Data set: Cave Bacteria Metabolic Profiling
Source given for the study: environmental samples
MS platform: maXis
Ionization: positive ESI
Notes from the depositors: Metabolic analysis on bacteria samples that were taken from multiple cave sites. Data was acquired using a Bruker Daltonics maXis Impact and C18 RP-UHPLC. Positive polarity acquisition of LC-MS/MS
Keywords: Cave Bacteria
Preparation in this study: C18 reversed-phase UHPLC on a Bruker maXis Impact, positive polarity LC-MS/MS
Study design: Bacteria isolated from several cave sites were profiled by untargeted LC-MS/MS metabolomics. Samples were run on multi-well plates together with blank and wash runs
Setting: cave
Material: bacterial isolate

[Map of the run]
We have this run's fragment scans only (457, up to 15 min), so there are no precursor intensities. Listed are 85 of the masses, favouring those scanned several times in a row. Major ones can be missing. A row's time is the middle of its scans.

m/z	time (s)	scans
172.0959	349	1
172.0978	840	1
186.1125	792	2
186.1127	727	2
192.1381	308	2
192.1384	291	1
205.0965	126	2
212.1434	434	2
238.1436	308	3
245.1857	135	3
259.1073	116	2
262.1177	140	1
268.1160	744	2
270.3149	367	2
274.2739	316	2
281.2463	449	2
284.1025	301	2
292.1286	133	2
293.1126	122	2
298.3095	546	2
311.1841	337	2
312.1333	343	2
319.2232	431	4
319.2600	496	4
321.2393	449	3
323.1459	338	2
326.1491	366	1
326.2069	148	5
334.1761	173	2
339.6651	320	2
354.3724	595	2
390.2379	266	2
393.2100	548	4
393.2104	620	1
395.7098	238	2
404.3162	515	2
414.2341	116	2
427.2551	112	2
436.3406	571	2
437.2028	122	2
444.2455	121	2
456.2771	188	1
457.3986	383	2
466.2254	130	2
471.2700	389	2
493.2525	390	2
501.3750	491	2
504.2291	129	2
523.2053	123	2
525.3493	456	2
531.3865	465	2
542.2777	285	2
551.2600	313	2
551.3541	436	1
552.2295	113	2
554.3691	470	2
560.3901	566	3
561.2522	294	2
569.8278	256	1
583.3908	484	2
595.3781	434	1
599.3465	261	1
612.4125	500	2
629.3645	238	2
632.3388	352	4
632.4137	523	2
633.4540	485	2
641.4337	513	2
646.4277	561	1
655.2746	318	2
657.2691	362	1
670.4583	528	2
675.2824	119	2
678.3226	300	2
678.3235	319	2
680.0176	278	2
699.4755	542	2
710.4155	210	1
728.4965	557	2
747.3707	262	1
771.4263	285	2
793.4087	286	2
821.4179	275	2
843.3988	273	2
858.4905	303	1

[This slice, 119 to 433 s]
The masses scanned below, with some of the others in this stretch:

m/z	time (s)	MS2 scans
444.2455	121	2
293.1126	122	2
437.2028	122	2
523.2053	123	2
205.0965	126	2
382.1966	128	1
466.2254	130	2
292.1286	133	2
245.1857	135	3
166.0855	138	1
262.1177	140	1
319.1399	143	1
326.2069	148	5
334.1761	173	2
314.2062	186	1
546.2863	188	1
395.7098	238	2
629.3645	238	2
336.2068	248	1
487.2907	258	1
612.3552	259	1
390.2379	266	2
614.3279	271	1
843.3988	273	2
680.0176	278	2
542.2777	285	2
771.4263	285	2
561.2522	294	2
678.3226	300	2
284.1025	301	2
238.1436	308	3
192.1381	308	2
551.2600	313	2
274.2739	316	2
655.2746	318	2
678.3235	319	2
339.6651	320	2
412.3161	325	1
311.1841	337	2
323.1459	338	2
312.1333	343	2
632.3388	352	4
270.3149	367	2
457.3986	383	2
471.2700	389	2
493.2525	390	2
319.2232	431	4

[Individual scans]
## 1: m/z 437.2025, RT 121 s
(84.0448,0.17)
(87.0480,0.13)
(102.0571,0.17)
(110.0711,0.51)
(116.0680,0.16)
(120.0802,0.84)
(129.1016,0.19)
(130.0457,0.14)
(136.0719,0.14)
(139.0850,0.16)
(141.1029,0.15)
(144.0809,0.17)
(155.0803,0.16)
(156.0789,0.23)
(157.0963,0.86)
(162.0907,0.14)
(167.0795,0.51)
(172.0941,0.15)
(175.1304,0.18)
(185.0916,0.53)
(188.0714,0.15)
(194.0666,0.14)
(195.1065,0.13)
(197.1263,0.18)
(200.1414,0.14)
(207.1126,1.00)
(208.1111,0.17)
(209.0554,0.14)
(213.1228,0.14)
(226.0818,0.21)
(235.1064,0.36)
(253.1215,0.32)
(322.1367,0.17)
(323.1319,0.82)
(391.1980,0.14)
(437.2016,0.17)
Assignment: Best ion formula, uncertain: C20H29N4O7+. Another ion of the same compound would help confirm this.
Peak assignments:
m/z 84.0448 C4H6NO+
m/z 110.0711 C5H8N3+
m/z 120.0802 C8H10N+
m/z 129.1016 C6H13N2O+
m/z 136.0719 C3H10N3O3+
m/z 139.0850 C7H11N2O+
m/z 141.1029 C7H13N2O+
m/z 144.0809 C10H10N+
m/z 155.0803 C7H11N2O2+
m/z 157.0963 C7H13N2O2+
m/z 162.0907 C10H12NO+
m/z 185.0916 C8H13N2O3+
m/z 188.0714 C11H10NO2+
m/z 194.0666 C6H12NO6+
m/z 207.1126 C11H15N2O2+
m/z 208.1111 C15H14N+
m/z 209.0554 C9H9N2O4+
m/z 213.1228 C10H17N2O3+
m/z 226.0818 C9H12N3O4+
m/z 253.1215 C17H17O2+
m/z 322.1367 C15H20N3O5+
m/z 323.1319 C14H19N4O5+
m/z 391.1980 C19H27N4O5+ loss of CH2O2
m/z 437.2016 precursor

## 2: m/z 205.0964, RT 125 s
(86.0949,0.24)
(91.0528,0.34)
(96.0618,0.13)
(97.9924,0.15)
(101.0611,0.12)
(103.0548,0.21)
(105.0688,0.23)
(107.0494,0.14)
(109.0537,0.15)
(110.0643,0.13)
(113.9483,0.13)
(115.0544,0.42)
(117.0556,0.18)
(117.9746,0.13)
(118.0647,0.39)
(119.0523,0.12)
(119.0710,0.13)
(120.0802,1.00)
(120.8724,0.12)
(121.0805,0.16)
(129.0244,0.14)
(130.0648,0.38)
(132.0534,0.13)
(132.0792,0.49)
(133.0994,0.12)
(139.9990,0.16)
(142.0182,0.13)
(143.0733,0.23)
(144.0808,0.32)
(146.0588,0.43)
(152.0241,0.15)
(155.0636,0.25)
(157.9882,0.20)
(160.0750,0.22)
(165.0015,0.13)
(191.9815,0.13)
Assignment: Likely Tryptophan, NC(Cc1c[nH]c2ccccc12)C(=O)O or a close isomer (C11H12N2O2, [M+H]+).
Peak assignments:
m/z 91.0528 C7H7+
m/z 101.0611 C5H9O2+
m/z 103.0548 C8H7+
m/z 105.0688 C8H9+
m/z 107.0494 C7H7O+ loss of C4H6N2O
m/z 115.0544 C9H7+ loss of C2H6N2O2
m/z 118.0647 C8H8N+ loss of C3H5NO2
m/z 120.0802 C8H10N+ loss of C3H3NO2
m/z 130.0648 C9H8N+ loss of C2H5NO2
m/z 132.0792 C9H10N+ loss of C2H3NO2
m/z 133.0994 C10H13+ loss of CN2O2
m/z 144.0808 C10H10N+ loss of CH3NO2
m/z 146.0588 C9H8NO+ loss of C2H5NO
m/z 160.0750 C10H10NO+ loss of CH3NO
Ranked candidates for C11H12N2O2 [M+H]+:
Tryptophan, NC(Cc1c[nH]c2ccccc12)C(=O)O: 45%
3-[(1S)-1-amino-2-phenylethyl]-2H-1,2-oxazol-5-one, NC(Cc1ccccc1)c1cc(=O)o[nH]1: 4%
other: 51%

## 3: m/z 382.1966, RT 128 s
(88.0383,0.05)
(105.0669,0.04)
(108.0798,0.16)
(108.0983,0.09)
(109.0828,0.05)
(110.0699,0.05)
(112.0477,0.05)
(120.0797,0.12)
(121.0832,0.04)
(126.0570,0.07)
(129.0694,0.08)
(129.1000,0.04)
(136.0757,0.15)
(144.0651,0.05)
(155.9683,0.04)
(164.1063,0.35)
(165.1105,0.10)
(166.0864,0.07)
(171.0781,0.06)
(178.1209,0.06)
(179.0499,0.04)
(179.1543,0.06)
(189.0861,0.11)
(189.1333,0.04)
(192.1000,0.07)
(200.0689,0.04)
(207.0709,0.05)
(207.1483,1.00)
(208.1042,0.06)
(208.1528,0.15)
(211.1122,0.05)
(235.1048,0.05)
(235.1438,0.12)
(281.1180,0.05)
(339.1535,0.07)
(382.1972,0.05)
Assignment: Best ion formula, uncertain: C18H28N3O6+.
Peak assignments:
m/z 88.0383 C3H6NO2+
m/z 105.0669 C3H9N2O2+
m/z 108.0798 C7H10N+
m/z 110.0699 C5H8N3+
m/z 120.0797 C8H10N+
m/z 126.0570 C6H8NO2+
m/z 129.0694 C10H9+
m/z 136.0757 C8H10NO+
m/z 144.0651 C6H10NO3+
m/z 164.1063 C10H14NO+
m/z 166.0864 C9H12NO2+
m/z 171.0781 C7H11N2O3+
m/z 179.0499 C13H7O+
m/z 179.1543 C11H19N2+
m/z 189.0861 C7H13N2O4+
m/z 207.1483 C12H19N2O+
m/z 211.1122 C15H15O+
m/z 235.1438 C13H19N2O2+
m/z 339.1535 C16H23N2O6+ loss of C2H5N
m/z 382.1972 precursor

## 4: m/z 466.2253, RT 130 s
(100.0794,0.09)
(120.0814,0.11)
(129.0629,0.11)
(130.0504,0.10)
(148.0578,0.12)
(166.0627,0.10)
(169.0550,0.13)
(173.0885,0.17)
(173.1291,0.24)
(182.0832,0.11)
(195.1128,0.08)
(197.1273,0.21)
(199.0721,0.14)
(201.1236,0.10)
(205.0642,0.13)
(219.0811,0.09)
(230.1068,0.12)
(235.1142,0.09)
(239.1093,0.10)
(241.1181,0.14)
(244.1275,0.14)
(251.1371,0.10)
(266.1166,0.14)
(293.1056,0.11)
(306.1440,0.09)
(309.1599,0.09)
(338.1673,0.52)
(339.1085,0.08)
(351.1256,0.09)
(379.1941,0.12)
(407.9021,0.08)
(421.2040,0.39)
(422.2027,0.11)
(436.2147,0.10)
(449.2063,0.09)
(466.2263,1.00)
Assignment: C19H33N5NaO7+; most likely C19H33N5O7 as [M+Na]+. No structure assigned. This scan alone may not settle the call.
Peak assignments:
m/z 120.0814 C8H10N+
m/z 129.0629 C3H10N2NaO2+
m/z 130.0504 C5H8NO3+
m/z 182.0832 C9H12NO3+
m/z 219.0811 C16H11O+
m/z 351.1256 C13H20N4NaO6+
m/z 421.2040 C18H30N4NaO6+ loss of CH3NO
m/z 436.2147 C18H31N5NaO6+ loss of CH2O
m/z 449.2063 C19H30N4NaO7+ loss of NH3
m/z 466.2263 precursor

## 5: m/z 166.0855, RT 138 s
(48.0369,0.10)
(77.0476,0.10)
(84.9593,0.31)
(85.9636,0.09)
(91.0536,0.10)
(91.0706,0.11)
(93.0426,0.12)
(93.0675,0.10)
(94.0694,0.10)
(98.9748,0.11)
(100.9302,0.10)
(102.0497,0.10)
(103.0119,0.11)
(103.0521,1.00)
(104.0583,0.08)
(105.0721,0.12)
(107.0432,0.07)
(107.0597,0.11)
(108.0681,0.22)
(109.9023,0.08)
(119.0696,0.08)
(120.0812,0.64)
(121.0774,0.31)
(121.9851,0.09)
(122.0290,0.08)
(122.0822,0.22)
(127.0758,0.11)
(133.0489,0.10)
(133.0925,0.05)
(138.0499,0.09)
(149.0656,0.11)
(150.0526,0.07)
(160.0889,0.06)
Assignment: C9H12NO2+; most likely C9H11NO2 as [M+H]+. No structure assigned. Some main peaks are unassigned, so the spectrum may be mixed.

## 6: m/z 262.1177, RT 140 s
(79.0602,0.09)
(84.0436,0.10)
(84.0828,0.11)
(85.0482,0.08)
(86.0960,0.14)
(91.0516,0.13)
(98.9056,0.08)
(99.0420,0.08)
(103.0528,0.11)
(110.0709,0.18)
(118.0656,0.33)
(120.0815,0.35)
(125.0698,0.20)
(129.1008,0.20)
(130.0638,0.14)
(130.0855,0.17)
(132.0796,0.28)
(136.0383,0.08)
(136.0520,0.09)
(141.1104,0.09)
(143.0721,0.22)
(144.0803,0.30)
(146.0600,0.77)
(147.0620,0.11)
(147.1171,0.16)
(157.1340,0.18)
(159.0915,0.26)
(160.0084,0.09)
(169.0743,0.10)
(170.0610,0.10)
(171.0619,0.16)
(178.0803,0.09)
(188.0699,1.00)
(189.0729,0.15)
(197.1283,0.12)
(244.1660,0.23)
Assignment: Tentatively Glycyl-tryptophan, NCC(=O)NC(Cc1c[nH]c2ccccc12)C(=O)O or a related isomer (C13H15N3O3, [M+H]+).
Peak assignments:
m/z 84.0436 C4H6NO+
m/z 86.0960 C5H12N+
m/z 91.0516 C2H7N2O2+
m/z 103.0528 C8H7+
m/z 110.0709 C5H8N3+
m/z 118.0656 C8H8N+
m/z 120.0815 C8H10N+
m/z 125.0698 C6H9N2O+
m/z 130.0638 C9H8N+
m/z 130.0855 C6H12NO2+
m/z 132.0796 C9H10N+
m/z 136.0383 C7H6NO2+
m/z 143.0721 C7H11O3+
m/z 144.0803 C10H10N+
m/z 146.0600 C9H8NO+
m/z 147.1171 C11H15+
m/z 159.0915 C10H11N2+
m/z 169.0743 C11H9N2+ loss of C2H7NO3
m/z 170.0610 C11H8NO+ loss of C2H8N2O2
m/z 188.0699 C11H10NO2+ loss of C2H6N2O

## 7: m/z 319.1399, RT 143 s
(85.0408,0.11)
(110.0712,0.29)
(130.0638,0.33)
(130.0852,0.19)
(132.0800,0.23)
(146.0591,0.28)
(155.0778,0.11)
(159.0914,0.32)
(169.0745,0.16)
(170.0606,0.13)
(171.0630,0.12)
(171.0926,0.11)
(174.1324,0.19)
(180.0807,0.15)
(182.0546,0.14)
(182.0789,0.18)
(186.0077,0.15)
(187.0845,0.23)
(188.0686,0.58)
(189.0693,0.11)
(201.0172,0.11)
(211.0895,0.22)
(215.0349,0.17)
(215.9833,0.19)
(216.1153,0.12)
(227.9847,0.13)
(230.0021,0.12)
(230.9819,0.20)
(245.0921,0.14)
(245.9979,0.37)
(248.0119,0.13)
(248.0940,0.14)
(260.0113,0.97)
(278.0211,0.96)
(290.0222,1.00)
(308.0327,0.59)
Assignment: Best ion formula, uncertain: C15H19N4O4+. Some main peaks are unassigned, so the spectrum may be mixed.

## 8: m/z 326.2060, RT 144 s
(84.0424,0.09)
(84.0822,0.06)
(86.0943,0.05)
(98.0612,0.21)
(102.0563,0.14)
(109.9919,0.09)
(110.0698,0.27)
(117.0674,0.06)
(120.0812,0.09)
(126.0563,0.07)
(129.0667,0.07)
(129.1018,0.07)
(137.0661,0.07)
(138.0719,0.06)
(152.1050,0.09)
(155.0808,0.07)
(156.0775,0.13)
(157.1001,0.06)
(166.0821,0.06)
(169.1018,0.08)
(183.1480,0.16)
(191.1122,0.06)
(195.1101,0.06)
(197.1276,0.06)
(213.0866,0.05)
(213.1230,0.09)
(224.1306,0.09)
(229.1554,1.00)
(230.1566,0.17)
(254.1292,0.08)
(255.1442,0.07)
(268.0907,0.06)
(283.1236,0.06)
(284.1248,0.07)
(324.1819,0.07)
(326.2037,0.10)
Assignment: Best ion formula, uncertain: C16H28N3O4+.
Peak assignments:
m/z 84.0822 C5H10N+
m/z 98.0612 C5H8NO+
m/z 102.0563 C4H8NO2+
m/z 110.0698 C5H8N3+
m/z 117.0674 C4H9N2O2+
m/z 120.0812 C8H10N+
m/z 126.0563 C6H8NO2+
m/z 129.0667 C5H9N2O2+
m/z 129.1018 C6H13N2O+
m/z 152.1050 C4H14N3O3+
m/z 155.0808 C7H11N2O2+
m/z 156.0775 C6H10N3O2+
m/z 157.1001 C12H13+
m/z 166.0821 C4H12N3O4+
m/z 169.1018 C13H13+
m/z 183.1480 C10H19N2O+
m/z 197.1276 C10H17N2O2+
m/z 213.0866 C9H13N2O4+
m/z 213.1230 C10H17N2O3+
m/z 229.1554 C11H21N2O3+ loss of C5H7NO

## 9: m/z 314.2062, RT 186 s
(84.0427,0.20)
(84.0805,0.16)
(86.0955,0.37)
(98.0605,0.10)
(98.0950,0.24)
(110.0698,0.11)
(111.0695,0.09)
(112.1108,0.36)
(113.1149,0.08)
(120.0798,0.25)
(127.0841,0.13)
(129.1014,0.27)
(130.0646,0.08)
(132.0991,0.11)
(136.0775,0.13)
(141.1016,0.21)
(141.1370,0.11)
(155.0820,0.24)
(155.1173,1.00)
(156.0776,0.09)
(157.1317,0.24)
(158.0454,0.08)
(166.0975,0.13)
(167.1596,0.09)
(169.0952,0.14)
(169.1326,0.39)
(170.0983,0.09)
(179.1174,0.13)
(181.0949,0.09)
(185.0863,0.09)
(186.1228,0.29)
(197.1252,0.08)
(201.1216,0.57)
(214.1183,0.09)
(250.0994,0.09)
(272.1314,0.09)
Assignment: Ion formula C15H28N3O4+; adduct and structure open. Likely class: Carboxylic acids and derivatives. This scan alone may not settle the call.
Peak assignments:
m/z 84.0427 C4H6NO+
m/z 84.0805 C5H10N+
m/z 86.0955 C5H12N+
m/z 98.0605 C5H8NO+
m/z 98.0950 C6H12N+
m/z 110.0698 C5H8N3+
m/z 112.1108 C7H14N+
m/z 120.0798 C8H10N+
m/z 129.1014 C6H13N2O+
m/z 130.0646 C9H8N+
m/z 136.0775 C8H10NO+
m/z 141.1016 C7H13N2O+
m/z 141.1370 C8H17N2+
m/z 155.0820 C7H11N2O2+
m/z 155.1173 C8H15N2O+
m/z 156.0776 C6H10N3O2+
m/z 158.0454 C6H8NO4+
m/z 166.0975 C8H12N3O+
m/z 169.1326 C9H17N2O+
m/z 170.0983 C12H12N+
m/z 179.1174 C10H15N2O+
m/z 186.1228 C8H16N3O2+
m/z 201.1216 C9H17N2O3+
m/z 214.1183 C9H16N3O3+

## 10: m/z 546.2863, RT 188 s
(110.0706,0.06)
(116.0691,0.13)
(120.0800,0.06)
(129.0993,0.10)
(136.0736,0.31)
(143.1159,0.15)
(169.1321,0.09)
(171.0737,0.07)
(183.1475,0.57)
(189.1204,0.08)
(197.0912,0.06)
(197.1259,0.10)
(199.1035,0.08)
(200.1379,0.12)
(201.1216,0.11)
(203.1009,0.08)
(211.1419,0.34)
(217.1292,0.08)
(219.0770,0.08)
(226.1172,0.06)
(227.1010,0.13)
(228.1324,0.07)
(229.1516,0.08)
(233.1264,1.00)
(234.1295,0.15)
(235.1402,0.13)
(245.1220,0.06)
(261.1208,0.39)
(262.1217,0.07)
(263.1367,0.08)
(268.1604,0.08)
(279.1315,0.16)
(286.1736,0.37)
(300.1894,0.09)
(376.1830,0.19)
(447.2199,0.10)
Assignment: C27H40N5O7+; most likely C27H39N5O7 as [M+H]+. No structure assigned.
Peak assignments:
m/z 110.0706 C5H8N3+
m/z 120.0800 C8H10N+
m/z 197.0912 C9H13N2O3+
m/z 197.1259 C5H17N4O4+
m/z 199.1035 C4H15N4O5+
m/z 200.1379 C9H18N3O2+
m/z 217.1292 C8H17N4O3+
m/z 219.0770 C11H11N2O3+
m/z 235.1402 C8H19N4O4+
m/z 245.1220 C9H17N4O4+
m/z 268.1604 C8H22N5O5+
m/z 447.2199 C22H31N4O6+ loss of C5H9NO

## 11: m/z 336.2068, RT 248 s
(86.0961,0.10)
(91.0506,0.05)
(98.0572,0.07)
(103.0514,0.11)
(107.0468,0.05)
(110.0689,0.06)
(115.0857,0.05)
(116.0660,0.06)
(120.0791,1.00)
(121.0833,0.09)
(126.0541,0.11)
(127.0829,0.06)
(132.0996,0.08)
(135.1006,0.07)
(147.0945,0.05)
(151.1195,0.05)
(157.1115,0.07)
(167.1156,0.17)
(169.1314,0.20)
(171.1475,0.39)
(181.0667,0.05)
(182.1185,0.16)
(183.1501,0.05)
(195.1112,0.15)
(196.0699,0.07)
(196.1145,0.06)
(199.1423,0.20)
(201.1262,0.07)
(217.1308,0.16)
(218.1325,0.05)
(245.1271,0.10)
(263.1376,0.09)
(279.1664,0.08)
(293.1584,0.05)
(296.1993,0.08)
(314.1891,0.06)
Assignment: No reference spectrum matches. No formula scored well. Low-mass fragments fit 135.1006 C6H15O3+, 86.0961 C5H12N+.

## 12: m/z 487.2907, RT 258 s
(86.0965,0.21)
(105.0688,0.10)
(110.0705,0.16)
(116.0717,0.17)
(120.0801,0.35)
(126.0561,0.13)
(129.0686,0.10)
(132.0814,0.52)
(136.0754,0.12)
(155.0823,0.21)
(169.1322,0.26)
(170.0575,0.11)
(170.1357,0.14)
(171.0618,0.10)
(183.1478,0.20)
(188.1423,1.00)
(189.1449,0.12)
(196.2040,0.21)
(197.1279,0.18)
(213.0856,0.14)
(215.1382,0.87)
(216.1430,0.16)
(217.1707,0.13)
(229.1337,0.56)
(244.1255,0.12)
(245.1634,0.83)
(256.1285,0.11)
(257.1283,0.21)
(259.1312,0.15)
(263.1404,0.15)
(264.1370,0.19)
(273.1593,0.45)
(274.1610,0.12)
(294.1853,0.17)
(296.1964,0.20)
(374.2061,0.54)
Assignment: C26H39N4O5+; most likely C26H38N4O5 as [M+H]+. No structure assigned. This scan alone may not settle the call.
Peak assignments:
m/z 86.0965 C5H12N+
m/z 105.0688 C8H9+
m/z 110.0705 C5H8N3+
m/z 116.0717 C5H10NO2+
m/z 120.0801 C8H10N+
m/z 126.0561 C6H8NO2+
m/z 129.0686 C10H9+
m/z 132.0814 C9H10N+
m/z 136.0754 C8H10NO+
m/z 155.0823 C7H11N2O2+
m/z 169.1322 C9H17N2O+
m/z 183.1478 C10H19N2O+
m/z 188.1423 C13H18N+
m/z 196.2040 C13H26N+
m/z 197.1279 C10H17N2O2+
m/z 213.0856 C9H13N2O4+
m/z 215.1382 C10H19N2O3+
m/z 217.1707 C14H21N2+
m/z 229.1337 C14H17N2O+
m/z 256.1285 C11H18N3O4+
m/z 257.1283 C15H17N2O2+
m/z 273.1593 C16H21N2O2+
m/z 294.1853 C20H24NO+
m/z 296.1964 C15H26N3O3+
m/z 374.2061 C20H28N3O4+

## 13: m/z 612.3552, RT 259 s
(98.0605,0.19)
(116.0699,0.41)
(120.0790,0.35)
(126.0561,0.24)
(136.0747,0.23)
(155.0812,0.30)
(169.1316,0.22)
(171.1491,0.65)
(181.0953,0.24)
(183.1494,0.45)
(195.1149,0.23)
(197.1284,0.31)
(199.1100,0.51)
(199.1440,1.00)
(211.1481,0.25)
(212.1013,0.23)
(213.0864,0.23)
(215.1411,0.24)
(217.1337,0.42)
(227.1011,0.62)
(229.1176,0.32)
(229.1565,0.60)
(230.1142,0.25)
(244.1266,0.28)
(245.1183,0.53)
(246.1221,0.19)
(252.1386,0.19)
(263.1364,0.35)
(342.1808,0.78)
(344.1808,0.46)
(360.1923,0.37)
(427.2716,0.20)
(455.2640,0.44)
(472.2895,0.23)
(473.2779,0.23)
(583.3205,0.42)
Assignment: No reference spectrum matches. No formula scored well. Low-mass fragments fit 116.0699 C5H10NO2+.

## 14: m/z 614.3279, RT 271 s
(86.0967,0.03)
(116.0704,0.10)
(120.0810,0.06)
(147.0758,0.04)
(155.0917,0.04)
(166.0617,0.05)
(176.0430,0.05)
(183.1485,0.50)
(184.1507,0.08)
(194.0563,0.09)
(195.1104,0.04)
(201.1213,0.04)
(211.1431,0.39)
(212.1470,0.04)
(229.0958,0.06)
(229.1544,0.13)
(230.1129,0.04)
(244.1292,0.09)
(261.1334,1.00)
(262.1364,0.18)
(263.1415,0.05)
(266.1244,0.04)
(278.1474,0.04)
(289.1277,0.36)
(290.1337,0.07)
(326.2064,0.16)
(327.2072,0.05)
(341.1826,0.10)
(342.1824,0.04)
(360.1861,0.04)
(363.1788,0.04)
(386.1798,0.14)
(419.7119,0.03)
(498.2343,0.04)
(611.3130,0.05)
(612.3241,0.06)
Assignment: Best ion formula, uncertain: C30H44N7O7+.
Peak assignments:
m/z 116.0704 C5H10NO2+
m/z 120.0810 C8H10N+
m/z 166.0617 C7H8N3O2+
m/z 183.1485 C10H19N2O+
m/z 194.0563 C8H8N3O3+
m/z 211.1431 C11H19N2O2+
m/z 229.1544 C11H21N2O3+

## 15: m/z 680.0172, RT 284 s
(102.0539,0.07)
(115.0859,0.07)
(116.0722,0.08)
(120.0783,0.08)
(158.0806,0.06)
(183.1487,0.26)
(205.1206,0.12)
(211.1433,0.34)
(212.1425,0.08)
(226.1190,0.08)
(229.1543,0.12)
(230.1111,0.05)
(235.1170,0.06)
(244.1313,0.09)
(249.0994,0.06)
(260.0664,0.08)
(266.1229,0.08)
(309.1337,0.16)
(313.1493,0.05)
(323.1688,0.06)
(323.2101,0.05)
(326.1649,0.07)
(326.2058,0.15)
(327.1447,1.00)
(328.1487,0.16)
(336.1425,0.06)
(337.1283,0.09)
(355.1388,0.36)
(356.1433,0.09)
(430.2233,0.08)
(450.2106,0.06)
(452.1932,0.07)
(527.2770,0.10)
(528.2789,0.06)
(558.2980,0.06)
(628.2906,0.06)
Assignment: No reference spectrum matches. No formula scored well. Low-mass fragments fit 116.0722 C5H10NO2+, 115.0859 C5H11N2O+, 102.0539 C4H8NO2+.

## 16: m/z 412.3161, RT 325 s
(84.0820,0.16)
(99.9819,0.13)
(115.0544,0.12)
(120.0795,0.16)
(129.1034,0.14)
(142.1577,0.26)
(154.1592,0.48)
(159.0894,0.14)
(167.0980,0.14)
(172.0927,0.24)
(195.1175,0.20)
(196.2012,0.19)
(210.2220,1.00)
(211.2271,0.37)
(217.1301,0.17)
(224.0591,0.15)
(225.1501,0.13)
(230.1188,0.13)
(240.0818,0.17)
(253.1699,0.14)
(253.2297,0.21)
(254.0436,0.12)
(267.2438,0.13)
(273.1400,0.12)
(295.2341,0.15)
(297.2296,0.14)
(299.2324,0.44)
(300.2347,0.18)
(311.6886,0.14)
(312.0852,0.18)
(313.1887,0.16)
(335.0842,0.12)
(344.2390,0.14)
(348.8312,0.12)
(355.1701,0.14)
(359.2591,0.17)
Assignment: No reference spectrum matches. Candidate ion formulas, none certain: C22H42N3O4+, score 0.12. Low-mass fragments fit 154.1592 C10H20N+, 142.1577 C9H20N+, 84.0820 C5H10N+.

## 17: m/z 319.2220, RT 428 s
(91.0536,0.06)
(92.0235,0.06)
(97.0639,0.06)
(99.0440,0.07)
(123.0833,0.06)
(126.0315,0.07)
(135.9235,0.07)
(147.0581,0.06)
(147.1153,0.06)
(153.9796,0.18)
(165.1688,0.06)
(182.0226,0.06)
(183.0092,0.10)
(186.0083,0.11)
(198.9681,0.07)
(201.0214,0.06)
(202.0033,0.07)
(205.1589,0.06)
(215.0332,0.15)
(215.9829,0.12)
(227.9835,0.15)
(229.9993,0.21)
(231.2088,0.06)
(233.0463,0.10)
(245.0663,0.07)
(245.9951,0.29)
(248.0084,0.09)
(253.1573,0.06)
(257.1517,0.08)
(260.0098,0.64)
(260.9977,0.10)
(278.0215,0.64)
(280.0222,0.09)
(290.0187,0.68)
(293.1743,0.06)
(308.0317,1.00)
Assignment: Best ion formula, uncertain: C18H32NaO3+. Another ion of the same compound would help confirm this. Some main peaks are unassigned, so the spectrum may be mixed.

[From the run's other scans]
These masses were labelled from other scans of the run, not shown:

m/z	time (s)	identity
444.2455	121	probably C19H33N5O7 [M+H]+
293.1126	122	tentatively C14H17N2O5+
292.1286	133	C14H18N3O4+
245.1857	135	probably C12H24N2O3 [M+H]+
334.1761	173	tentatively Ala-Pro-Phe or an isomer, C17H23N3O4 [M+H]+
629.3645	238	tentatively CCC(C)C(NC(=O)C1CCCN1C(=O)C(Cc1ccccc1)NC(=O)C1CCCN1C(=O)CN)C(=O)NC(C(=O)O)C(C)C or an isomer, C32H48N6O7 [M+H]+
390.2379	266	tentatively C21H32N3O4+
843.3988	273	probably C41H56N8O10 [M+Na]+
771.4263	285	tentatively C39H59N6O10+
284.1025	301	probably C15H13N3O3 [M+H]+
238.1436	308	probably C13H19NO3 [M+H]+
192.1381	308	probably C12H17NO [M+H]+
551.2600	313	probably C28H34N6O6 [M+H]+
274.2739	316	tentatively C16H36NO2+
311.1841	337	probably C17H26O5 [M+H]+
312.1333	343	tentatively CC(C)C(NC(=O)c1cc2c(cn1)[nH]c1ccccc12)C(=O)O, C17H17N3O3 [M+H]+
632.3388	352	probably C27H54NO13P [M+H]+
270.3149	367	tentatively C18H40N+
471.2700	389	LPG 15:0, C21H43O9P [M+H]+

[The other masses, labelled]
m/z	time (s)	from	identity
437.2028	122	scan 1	tentatively C20H29N4O7+
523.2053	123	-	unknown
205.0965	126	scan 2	likely Tryptophan or an isomer, C11H12N2O2 [M+H]+
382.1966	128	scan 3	tentatively C18H28N3O6+
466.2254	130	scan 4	probably C19H33N5O7 [M+Na]+
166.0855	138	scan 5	probably C9H11NO2 [M+H]+ (the spectrum may be mixed)
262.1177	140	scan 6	tentatively Glycyl-tryptophan or an isomer, C13H15N3O3 [M+H]+
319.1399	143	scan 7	tentatively C15H19N4O4+ (the spectrum may be mixed)
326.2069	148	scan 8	tentatively C16H28N3O4+
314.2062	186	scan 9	probably C15H28N3O4+
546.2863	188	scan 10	probably C27H39N5O7 [M+H]+
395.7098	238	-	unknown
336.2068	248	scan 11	unknown
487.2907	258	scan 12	probably C26H38N4O5 [M+H]+
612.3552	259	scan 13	unknown
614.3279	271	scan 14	tentatively C30H44N7O7+
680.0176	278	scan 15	unknown
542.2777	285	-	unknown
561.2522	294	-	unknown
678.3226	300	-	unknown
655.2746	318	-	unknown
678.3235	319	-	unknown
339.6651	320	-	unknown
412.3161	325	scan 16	unknown
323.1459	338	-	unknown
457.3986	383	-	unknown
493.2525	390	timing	probably [M+Na]+ of the molecule that gives 471.2700 (LPG 15:0)
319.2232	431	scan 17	tentatively C18H32NaO3+ (the spectrum may be mixed)

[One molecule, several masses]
- At 389 s, 2 masses probably come from one molecule, LPG 15:0 (C21H43O9P): 471.2700 [M+H]+ and 493.2525 [M+Na]+.